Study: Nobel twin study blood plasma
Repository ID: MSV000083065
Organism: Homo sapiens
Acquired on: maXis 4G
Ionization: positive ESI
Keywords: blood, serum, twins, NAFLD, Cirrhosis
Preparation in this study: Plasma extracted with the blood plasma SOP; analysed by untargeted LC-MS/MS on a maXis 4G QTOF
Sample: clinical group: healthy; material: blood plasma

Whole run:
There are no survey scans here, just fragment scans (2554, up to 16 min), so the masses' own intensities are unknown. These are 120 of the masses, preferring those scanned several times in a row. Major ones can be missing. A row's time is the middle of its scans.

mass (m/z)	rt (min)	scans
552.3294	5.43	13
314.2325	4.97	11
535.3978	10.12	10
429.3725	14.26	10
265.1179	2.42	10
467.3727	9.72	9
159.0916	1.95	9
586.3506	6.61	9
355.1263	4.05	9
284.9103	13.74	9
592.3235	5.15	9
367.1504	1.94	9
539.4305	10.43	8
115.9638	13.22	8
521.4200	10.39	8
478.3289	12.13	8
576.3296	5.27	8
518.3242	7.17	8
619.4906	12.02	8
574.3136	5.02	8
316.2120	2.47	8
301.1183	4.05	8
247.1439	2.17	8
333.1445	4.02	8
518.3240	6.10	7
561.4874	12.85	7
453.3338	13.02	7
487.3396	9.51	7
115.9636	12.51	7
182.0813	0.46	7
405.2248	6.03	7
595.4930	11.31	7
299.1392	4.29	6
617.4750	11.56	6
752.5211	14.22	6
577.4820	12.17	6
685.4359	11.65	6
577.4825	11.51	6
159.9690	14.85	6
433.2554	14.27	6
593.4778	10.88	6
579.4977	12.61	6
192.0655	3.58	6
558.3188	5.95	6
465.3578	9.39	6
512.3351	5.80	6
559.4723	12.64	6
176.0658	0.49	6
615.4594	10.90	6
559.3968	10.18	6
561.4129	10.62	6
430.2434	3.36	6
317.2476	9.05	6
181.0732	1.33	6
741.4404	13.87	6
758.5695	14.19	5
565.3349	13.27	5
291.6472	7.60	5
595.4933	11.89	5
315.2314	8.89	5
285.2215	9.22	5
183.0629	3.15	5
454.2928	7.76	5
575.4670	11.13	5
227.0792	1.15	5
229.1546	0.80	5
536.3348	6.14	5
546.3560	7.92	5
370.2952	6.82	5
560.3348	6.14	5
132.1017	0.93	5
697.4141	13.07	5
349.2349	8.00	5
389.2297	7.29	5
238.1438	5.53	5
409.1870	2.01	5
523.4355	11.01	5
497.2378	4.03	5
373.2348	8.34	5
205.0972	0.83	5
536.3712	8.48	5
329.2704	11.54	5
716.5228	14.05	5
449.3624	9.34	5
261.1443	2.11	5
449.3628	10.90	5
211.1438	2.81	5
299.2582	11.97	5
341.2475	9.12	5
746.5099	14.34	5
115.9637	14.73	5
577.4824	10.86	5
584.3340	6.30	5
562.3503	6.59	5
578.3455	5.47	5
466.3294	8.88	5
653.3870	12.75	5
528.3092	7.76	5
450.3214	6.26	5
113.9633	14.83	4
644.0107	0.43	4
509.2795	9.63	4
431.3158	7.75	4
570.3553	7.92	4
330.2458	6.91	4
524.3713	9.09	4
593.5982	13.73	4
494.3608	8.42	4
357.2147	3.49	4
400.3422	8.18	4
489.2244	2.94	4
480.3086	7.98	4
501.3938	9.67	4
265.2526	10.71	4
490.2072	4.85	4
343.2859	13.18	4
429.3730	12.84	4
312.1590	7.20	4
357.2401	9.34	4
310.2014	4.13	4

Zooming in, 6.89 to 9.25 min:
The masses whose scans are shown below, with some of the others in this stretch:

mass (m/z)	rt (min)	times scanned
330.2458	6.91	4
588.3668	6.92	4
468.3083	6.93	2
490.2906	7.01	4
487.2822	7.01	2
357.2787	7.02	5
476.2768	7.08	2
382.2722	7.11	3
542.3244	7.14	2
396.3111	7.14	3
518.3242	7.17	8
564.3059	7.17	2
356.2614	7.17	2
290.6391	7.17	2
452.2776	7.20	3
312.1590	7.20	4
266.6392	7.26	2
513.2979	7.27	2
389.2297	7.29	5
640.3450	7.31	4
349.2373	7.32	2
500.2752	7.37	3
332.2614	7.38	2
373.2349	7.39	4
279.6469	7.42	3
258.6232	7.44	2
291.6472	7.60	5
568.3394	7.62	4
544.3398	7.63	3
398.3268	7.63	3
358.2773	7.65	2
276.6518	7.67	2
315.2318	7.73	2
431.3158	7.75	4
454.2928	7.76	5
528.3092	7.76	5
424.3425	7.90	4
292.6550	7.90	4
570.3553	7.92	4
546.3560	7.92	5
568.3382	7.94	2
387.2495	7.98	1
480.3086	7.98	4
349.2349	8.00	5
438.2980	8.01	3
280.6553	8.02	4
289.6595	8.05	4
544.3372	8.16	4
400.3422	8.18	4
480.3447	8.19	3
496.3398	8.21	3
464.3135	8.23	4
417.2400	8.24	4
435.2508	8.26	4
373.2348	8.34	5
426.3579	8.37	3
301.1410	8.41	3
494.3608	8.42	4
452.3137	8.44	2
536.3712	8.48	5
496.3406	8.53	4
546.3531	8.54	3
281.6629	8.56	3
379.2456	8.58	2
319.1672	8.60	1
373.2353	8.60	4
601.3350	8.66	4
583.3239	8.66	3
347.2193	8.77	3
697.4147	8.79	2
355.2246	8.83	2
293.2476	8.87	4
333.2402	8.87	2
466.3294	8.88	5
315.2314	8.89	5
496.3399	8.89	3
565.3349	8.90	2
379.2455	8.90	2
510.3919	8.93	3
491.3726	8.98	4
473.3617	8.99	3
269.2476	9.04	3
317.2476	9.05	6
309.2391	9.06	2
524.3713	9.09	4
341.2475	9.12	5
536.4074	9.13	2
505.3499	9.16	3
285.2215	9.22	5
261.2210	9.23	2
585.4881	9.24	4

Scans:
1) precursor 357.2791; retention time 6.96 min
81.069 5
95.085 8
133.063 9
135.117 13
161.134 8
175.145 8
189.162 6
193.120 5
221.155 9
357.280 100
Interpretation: The ion is C24H37O2+.

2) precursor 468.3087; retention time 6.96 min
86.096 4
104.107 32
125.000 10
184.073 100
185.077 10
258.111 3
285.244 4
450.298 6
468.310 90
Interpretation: lysophosphatidylcholine; LPC 14:0; C22H46NO7P; [M+H]+.
Peaks: 86.096 C5H12N+ | 104.107 C5H14NO+ | 125.000 C2H6O4P+ | 184.073 C5H15NO4P+ | 450.298 C22H45NO6P+ | 468.310 precursor

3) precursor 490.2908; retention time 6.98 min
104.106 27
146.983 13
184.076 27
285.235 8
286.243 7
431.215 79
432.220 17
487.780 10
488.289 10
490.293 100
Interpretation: Appears at about the same time as scan 2, and the two masses fit one molecule, C22H46NO7P, as [M+H]+ there and [M+Na]+ here. Tentatively the lipid LPC 14:0 (C22H46NO7P, [M+Na]+). A better scan would help confirm this. Confidence 0.52.
Peaks: 146.983 C4H4O4P+ | 184.076 C12H10NO+ | 431.215 C19H37NaO7P+

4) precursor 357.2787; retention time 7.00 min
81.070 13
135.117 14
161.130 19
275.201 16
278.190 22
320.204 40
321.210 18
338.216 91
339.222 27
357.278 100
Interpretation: The ion is C24H37O2+. A better scan would help confirm this. Much of the strong signal is not assigned to this ion.

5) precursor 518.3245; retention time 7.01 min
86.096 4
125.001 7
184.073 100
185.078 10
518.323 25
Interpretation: Probably LPC 18:3, C26H48NO7P, as [M+H]+. Confidence 0.85.
Peaks: 125.001 C2H6O4P+ | 184.073 C5H15NO4P+ | 518.323 precursor

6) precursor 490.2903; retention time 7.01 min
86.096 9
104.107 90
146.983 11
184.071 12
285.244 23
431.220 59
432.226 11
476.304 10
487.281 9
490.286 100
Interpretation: Appears at about the same time as scan 2, and together they fit one molecule, C22H46NO7P, as [M+H]+ there and [M+Na]+ here. Going by this scan only: Low-mass fragments fit 104.107 C5H14NO+, 86.096 C5H12N+.

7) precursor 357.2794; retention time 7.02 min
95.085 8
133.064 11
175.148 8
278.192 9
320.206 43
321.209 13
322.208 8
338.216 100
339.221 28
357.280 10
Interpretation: The ion is C24H37O2+. A better scan would help confirm this. Much of the strong signal is not assigned to this ion.

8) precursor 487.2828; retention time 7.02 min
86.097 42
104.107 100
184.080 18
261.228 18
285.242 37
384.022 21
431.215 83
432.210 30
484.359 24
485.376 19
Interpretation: Low-mass fragments fit 104.107 C5H14NO+.

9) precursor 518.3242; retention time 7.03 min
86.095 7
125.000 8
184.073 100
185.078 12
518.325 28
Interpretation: Probably LPC 18:3, C26H48NO7P, as [M+H]+. Confidence 0.81.
Peaks: 86.095 C5H12N+ | 125.000 C2H6O4P+ | 184.073 C5H15NO4P+ | 518.325 precursor

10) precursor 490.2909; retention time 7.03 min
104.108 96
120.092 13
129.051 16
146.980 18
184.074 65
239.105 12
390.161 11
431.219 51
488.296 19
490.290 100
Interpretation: Comes out with scan 2, and the two masses fit one molecule, C22H46NO7P, as [M+H]+ there and [M+Na]+ here. The ion is then C22H46NNaO7P+.

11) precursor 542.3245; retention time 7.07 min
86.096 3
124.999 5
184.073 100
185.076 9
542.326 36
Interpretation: Probably LPC 20:5, C28H48NO7P, as [M+H]+. Confidence 0.82.
Peaks: 124.999 C2H6O4P+ | 184.073 C5H15NO4P+ | 542.326 precursor

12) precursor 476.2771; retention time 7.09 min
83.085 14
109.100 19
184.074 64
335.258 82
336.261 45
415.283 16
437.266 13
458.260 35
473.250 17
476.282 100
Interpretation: Losses from the precursor: C2H8NO4P to 335.258. Low-mass fragments fit 83.085 C6H11+.

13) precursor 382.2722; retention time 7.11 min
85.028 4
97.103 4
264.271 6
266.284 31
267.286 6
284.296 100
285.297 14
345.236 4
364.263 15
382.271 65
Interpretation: The ion is C18H41NO5P+. A better scan would help confirm this.

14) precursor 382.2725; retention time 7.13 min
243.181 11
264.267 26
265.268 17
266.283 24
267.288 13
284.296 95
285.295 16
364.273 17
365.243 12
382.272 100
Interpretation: The ion is C18H41NO5P+. A better scan would help confirm this.

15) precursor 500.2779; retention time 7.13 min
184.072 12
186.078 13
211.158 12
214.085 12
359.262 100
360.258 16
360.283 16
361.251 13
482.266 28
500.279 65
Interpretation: Tentative composition C25H43NO7P+. A better scan would help confirm this.

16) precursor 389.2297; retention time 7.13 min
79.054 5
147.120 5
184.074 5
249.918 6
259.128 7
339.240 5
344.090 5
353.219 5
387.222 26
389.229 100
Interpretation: Tentative composition C21H34NaO5+. A better scan would help confirm this.

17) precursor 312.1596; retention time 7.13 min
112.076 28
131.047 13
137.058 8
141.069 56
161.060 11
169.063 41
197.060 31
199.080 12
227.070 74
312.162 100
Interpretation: Low-mass fragments fit 112.076 C6H10NO+.

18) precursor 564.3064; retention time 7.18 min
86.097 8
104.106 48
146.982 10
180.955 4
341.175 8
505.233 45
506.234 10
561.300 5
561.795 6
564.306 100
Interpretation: Appears at about the same time as scan 11, and the two masses fit one molecule, C28H48NO7P, as [M+H]+ there and [M+Na]+ here. Probably LPC 20:5, C28H48NO7P, as [M+Na]+. Confidence 0.89.
Peaks: 86.097 C5H12N+ | 104.106 C5H14NO+ | 146.982 C2H5NaO4P+ | 341.175 C17H28NO4P+• | 505.233 C25H39NaO7P+ | 564.306 precursor

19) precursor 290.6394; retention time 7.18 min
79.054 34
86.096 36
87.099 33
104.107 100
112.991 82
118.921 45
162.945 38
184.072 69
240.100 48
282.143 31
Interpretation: Low-mass fragments fit 86.096 C5H12N+, 79.054 C6H7+.

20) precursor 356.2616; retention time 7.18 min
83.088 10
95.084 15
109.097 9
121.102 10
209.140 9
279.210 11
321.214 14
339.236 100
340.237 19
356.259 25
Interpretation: Tentative composition C20H38NO2S+. A better scan would help confirm this. Confidence 0.76.
Peaks: 121.102 C9H13+ | 339.236 C20H35O2S+ | 356.259 precursor

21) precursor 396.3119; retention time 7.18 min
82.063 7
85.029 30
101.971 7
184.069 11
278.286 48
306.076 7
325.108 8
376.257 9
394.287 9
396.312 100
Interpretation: Tentative composition C23H42NO4+. A better scan would help confirm this.

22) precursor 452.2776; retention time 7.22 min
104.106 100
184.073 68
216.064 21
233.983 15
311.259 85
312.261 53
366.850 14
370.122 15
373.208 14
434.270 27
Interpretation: Tentative composition C21H43NO7P+.

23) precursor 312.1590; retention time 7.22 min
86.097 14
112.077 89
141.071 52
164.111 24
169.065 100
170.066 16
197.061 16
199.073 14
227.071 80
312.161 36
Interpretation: [M+H]+ of C19H21NO3, probably Piperettine, O=C(C=CC=CC=Cc1ccc2c(c1)OCO2)N1CCCCC1.

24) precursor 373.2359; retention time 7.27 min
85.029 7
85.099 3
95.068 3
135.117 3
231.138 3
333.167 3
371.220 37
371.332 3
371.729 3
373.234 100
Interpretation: Tentative composition C21H34NaO4+. A better scan would help confirm this.

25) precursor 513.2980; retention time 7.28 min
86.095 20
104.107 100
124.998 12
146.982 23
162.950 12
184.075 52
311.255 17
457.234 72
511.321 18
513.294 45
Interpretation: Losses from the precursor: C4H8 to 457.234. Low-mass fragments fit 104.107 C5H14NO+.

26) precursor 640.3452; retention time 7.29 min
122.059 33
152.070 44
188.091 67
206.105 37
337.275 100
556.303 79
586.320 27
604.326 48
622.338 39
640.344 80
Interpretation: Tentatively CCCCCC=CCC=CCCCCCCCC(=O)OCC(O)COP(=O)(O)OCCNCC1(O)OCC(O)C(O)C1O or a related isomer (C29H54NO12P, [M+H]+). Confidence 0.51. Likely class: Glycerophospholipids.
Ranked candidates for C29H54NO12P [M+H]+: CCCCCC=CCC=CCCCCCCCC(=O)OCC(O)COP(=O)(O)OCCNCC1(O)OCC(O)C(O)C1O (0.33) | CCCCCC=CCC=CCCCCCCCC(=O)OC(CO)COP(=O)(O)OCCNCC1(O)OCC(O)C(O)C1O (0.27) | Hexosyl LPE 18:2, CCCCCC=CCC=CCCCCCCCC(=O)OC(CO)COP(=O)(O)OCCNC1OC(CO)C(O)C(O)C1O (0.06) | other (0.34)
Peaks: 122.059 C7H8NO+ | 152.070 C8H10NO2+ | 188.091 C8H14NO4+ | 337.275 C24H35N+• | 556.303 C28H47NO8P+ | 604.326 C29H51NO10P+ | 640.344 precursor

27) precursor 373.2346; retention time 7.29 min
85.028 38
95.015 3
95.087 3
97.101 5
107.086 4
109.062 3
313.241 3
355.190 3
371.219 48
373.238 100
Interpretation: Candidate ion formulas, none certain: C21H34NaO4+, score 0.10. Low-mass fragments fit 107.086 C8H11+, 97.101 C7H13+, 85.028 C4H5O2+.

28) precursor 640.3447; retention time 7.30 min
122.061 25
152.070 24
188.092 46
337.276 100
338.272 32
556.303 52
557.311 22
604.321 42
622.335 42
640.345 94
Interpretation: Tentatively CCCCCC=CCC=CCCCCCCCC(=O)OCC(O)COP(=O)(O)OCCNCC1(O)OCC(O)C(O)C1O or a related isomer (C29H54NO12P, [M+H]+). Confidence 0.51. Likely class: Glycerophospholipids.
Ranked candidates for C29H54NO12P [M+H]+: CCCCCC=CCC=CCCCCCCCC(=O)OCC(O)COP(=O)(O)OCCNCC1(O)OCC(O)C(O)C1O (0.33) | CCCCCC=CCC=CCCCCCCCC(=O)OC(CO)COP(=O)(O)OCCNCC1(O)OCC(O)C(O)C1O (0.27) | Hexosyl LPE 18:2, CCCCCC=CCC=CCCCCCCCC(=O)OC(CO)COP(=O)(O)OCCNC1OC(CO)C(O)C(O)C1O (0.06) | other (0.34)
Peaks: 122.061 C7H8NO+ | 152.070 C8H10NO2+ | 188.092 C8H14NO4+ | 337.276 C24H35N+• | 556.303 C28H47NO8P+ | 557.311 C28H48NO8P+• | 604.321 C29H51NO10P+ | 622.335 C29H53NO11P+ | 640.345 precursor

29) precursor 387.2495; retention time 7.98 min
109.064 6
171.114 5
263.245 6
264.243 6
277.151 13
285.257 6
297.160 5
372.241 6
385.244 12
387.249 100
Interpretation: Tentative composition C22H36NaO4+. A better scan would help confirm this.

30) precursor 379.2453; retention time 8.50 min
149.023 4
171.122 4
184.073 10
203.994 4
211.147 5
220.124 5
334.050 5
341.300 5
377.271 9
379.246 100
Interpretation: Unassigned.

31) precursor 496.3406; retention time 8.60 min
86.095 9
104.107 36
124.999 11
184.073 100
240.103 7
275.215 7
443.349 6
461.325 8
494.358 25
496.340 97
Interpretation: Fragments are those of a lysophosphatidylcholine. Mass fits LPC 16:0, C24H50NO7P, as [M+H]+.
Peaks: 86.095 C5H12N+ | 104.107 C5H14NO+ | 124.999 C2H6O4P+ | 184.073 C5H15NO4P+ | 496.340 precursor

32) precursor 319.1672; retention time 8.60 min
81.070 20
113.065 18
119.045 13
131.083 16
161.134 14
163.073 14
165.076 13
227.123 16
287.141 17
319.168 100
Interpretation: Losses from the precursor: CH4O to 287.141. Low-mass fragments fit 81.070 C6H9+.

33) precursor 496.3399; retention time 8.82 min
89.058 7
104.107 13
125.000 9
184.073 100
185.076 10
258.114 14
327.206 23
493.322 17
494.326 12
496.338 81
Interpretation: Level 3: LPC 16:0 | C24H50NO7P | [M+H]+.
Peaks: 104.107 C5H14NO+ | 125.000 C2H6O4P+ | 184.073 C5H15NO4P+ | 496.338 precursor

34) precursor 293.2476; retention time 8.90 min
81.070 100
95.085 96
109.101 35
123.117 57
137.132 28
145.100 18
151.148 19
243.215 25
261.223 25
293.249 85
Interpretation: The ion is C19H33O2+. Confidence 1.00.
Peaks: 81.070 C6H9+ | 95.085 C7H11+ | 109.101 C8H13+ | 123.117 C9H15+ | 137.132 C10H17+ | 145.100 C11H13+ | 151.148 C11H19+ | 293.249 precursor

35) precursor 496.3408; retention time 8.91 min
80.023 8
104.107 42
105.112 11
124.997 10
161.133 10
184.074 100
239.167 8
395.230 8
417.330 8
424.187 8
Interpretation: Lipid: LPC 16:0 (C24H50NO7P, [M+H]+). The spectrum gives chain length, not branching or attachment site.
Peaks: 104.107 C5H14NO+ | 161.133 C12H17+ | 184.074 C5H15NO4P+

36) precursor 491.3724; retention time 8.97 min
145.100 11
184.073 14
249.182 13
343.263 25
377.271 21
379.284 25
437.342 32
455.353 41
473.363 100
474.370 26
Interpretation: The ion is C30H51O5+. Confidence 0.99.
Peaks: 343.263 C23H35O2+ | 379.284 C23H39O4+ | 437.342 C30H45O2+ | 473.363 C30H49O4+ | 474.370 C30H50O4+•

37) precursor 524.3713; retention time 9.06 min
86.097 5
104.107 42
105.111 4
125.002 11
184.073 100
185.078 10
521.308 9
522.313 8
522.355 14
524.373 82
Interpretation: Lipid: LPC 18:0 (C26H54NO7P, [M+H]+).
Peaks: 86.097 C5H12N+ | 104.107 C5H14NO+ | 184.073 C5H15NO4P+ | 524.373 precursor

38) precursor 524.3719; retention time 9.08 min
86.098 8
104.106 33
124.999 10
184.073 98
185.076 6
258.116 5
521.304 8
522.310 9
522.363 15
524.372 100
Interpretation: Level 3: LPC 18:0 | C26H54NO7P | [M+H]+. Branching and the place of the chain on the backbone are not determined.
Peaks: 104.106 C5H14NO+ | 184.073 C5H15NO4P+ | 524.372 precursor

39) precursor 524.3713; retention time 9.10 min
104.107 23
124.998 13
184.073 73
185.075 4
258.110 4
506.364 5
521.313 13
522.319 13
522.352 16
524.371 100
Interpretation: lysophosphatidylcholine; LPC 18:0; C26H54NO7P; [M+H]+.
Peaks: 104.107 C5H14NO+ | 184.073 C5H15NO4P+ | 258.110 C8H21NO6P+ | 524.371 precursor

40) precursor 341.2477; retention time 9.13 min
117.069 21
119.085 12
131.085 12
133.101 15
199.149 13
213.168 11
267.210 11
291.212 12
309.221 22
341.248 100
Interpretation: The ion is C23H33O2+. Confidence 1.00.
Peaks: 117.069 C9H9+ | 119.085 C9H11+ | 131.085 C10H11+ | 133.101 C10H13+ | 199.149 C15H19+ | 267.210 C20H27+ | 309.221 C22H29O+ | 341.248 precursor

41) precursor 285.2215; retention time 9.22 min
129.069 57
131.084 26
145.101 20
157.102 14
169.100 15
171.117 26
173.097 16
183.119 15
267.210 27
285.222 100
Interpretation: The ion is C20H29O+. Confidence 0.98.
Peaks: 129.069 C10H9+ | 145.101 C11H13+ | 171.117 C13H15+ | 173.097 C12H13O+ | 267.210 C20H27+ | 285.222 precursor

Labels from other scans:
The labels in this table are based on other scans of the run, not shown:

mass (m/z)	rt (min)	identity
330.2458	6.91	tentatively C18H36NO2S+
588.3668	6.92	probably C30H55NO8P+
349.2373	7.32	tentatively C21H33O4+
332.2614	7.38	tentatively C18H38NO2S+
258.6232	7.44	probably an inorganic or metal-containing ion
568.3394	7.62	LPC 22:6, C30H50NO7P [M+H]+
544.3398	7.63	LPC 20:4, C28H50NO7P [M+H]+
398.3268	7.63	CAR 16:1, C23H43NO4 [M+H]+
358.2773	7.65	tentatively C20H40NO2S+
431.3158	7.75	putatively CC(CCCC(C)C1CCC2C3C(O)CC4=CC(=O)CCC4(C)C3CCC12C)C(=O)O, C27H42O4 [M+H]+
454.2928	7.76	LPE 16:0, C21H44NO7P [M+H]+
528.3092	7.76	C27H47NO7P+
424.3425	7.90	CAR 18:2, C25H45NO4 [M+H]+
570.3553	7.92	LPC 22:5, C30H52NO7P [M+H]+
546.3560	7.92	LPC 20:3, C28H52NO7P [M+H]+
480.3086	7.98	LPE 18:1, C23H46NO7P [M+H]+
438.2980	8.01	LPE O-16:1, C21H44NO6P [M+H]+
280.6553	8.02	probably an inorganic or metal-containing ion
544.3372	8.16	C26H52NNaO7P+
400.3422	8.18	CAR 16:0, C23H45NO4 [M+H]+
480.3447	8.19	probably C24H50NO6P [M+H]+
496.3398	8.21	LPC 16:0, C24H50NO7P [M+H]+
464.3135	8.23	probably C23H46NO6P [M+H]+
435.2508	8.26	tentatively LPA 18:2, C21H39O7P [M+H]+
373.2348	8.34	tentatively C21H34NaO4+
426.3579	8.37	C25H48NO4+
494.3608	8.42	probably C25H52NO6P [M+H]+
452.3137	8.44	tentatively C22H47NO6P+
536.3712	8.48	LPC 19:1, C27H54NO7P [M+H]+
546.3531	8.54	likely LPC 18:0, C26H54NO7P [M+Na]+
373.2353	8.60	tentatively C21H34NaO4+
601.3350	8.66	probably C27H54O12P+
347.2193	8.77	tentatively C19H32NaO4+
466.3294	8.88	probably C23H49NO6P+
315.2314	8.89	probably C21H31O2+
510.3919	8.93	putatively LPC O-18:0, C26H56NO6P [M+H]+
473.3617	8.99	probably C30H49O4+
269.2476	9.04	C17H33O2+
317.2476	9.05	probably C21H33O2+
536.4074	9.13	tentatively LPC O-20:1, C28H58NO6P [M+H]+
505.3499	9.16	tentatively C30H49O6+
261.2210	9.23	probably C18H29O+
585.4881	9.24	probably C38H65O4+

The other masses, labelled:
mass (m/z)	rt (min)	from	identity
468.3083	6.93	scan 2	LPC 14:0, C22H46NO7P [M+H]+
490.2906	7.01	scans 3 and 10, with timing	probably [M+Na]+ of the molecule that gives 468.3083 (LPC 14:0)
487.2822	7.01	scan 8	unknown
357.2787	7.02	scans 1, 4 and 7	probably C24H37O2+
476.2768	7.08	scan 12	unknown
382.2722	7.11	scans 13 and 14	probably C18H41NO5P+
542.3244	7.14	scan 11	likely LPC 20:5, C28H48NO7P [M+H]+
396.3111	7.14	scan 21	tentatively C23H42NO4+
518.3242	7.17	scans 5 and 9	likely LPC 18:3, C26H48NO7P [M+H]+
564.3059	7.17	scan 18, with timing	probably [M+Na]+ of the molecule that gives 542.3244 (likely LPC 20:5)
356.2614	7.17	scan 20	tentatively C20H38NO2S+
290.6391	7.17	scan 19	unknown
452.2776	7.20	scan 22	tentatively C21H43NO7P+
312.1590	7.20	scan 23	likely Piperettine, C19H21NO3 [M+H]+
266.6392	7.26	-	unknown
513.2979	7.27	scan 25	unknown
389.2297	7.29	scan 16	tentatively C21H34NaO5+
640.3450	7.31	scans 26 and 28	tentatively CCCCCC=CCC=CCCCCCCCC(=O)OCC(O)COP(=O)(O)OCCNCC1(O)OCC(O)C(O)C1O or an isomer, C29H54NO12P [M+H]+
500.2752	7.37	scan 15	tentatively C25H43NO7P+
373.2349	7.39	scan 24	tentatively C21H34NaO4+
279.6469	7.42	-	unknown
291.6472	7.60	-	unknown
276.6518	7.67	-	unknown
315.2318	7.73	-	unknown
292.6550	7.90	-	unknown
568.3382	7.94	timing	probably [M+Na]+ of the molecule that gives 546.3560 (LPC 20:3)
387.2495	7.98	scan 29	tentatively C22H36NaO4+
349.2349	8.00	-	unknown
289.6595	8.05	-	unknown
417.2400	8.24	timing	probably [M+H-H2O]+ of the molecule that gives 435.2508 (tentatively LPA 18:2)
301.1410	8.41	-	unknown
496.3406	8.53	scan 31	LPC 16:0, C24H50NO7P [M+H]+
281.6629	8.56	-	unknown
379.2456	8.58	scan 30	unknown
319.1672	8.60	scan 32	unknown
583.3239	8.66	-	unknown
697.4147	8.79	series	probably a PEG-type polymer or detergent, in a series with steps of C2H4O
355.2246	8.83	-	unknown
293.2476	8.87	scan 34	C19H33O2+
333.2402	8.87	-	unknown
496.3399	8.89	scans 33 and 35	LPC 16:0, C24H50NO7P [M+H]+
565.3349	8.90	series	probably a PEG-type polymer or detergent, in a series with steps of C2H4O
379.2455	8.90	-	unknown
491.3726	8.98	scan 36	C30H51O5+
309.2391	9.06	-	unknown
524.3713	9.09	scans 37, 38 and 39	LPC 18:0, C26H54NO7P [M+H]+
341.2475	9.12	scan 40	C23H33O2+
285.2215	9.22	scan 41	C20H29O+

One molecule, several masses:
- At 6.93 min, 2 masses probably come from one molecule, LPC 14:0 (C22H46NO7P): 468.3083 [M+H]+ and 490.2906 [M+Na]+.
- At 7.14 min, 2 masses probably come from one molecule, likely LPC 20:5 (C28H48NO7P): 542.3244 [M+H]+ and 564.3059 [M+Na]+.
- At 7.92 min, 2 masses probably come from one molecule, LPC 20:3 (C28H52NO7P): 546.3560 [M+H]+ and 568.3382 [M+Na]+.
- At 8.26 min, 2 masses probably come from one molecule, tentatively LPA 18:2 (C21H39O7P): 435.2508 [M+H]+ and 417.2400 [M+H-H2O]+.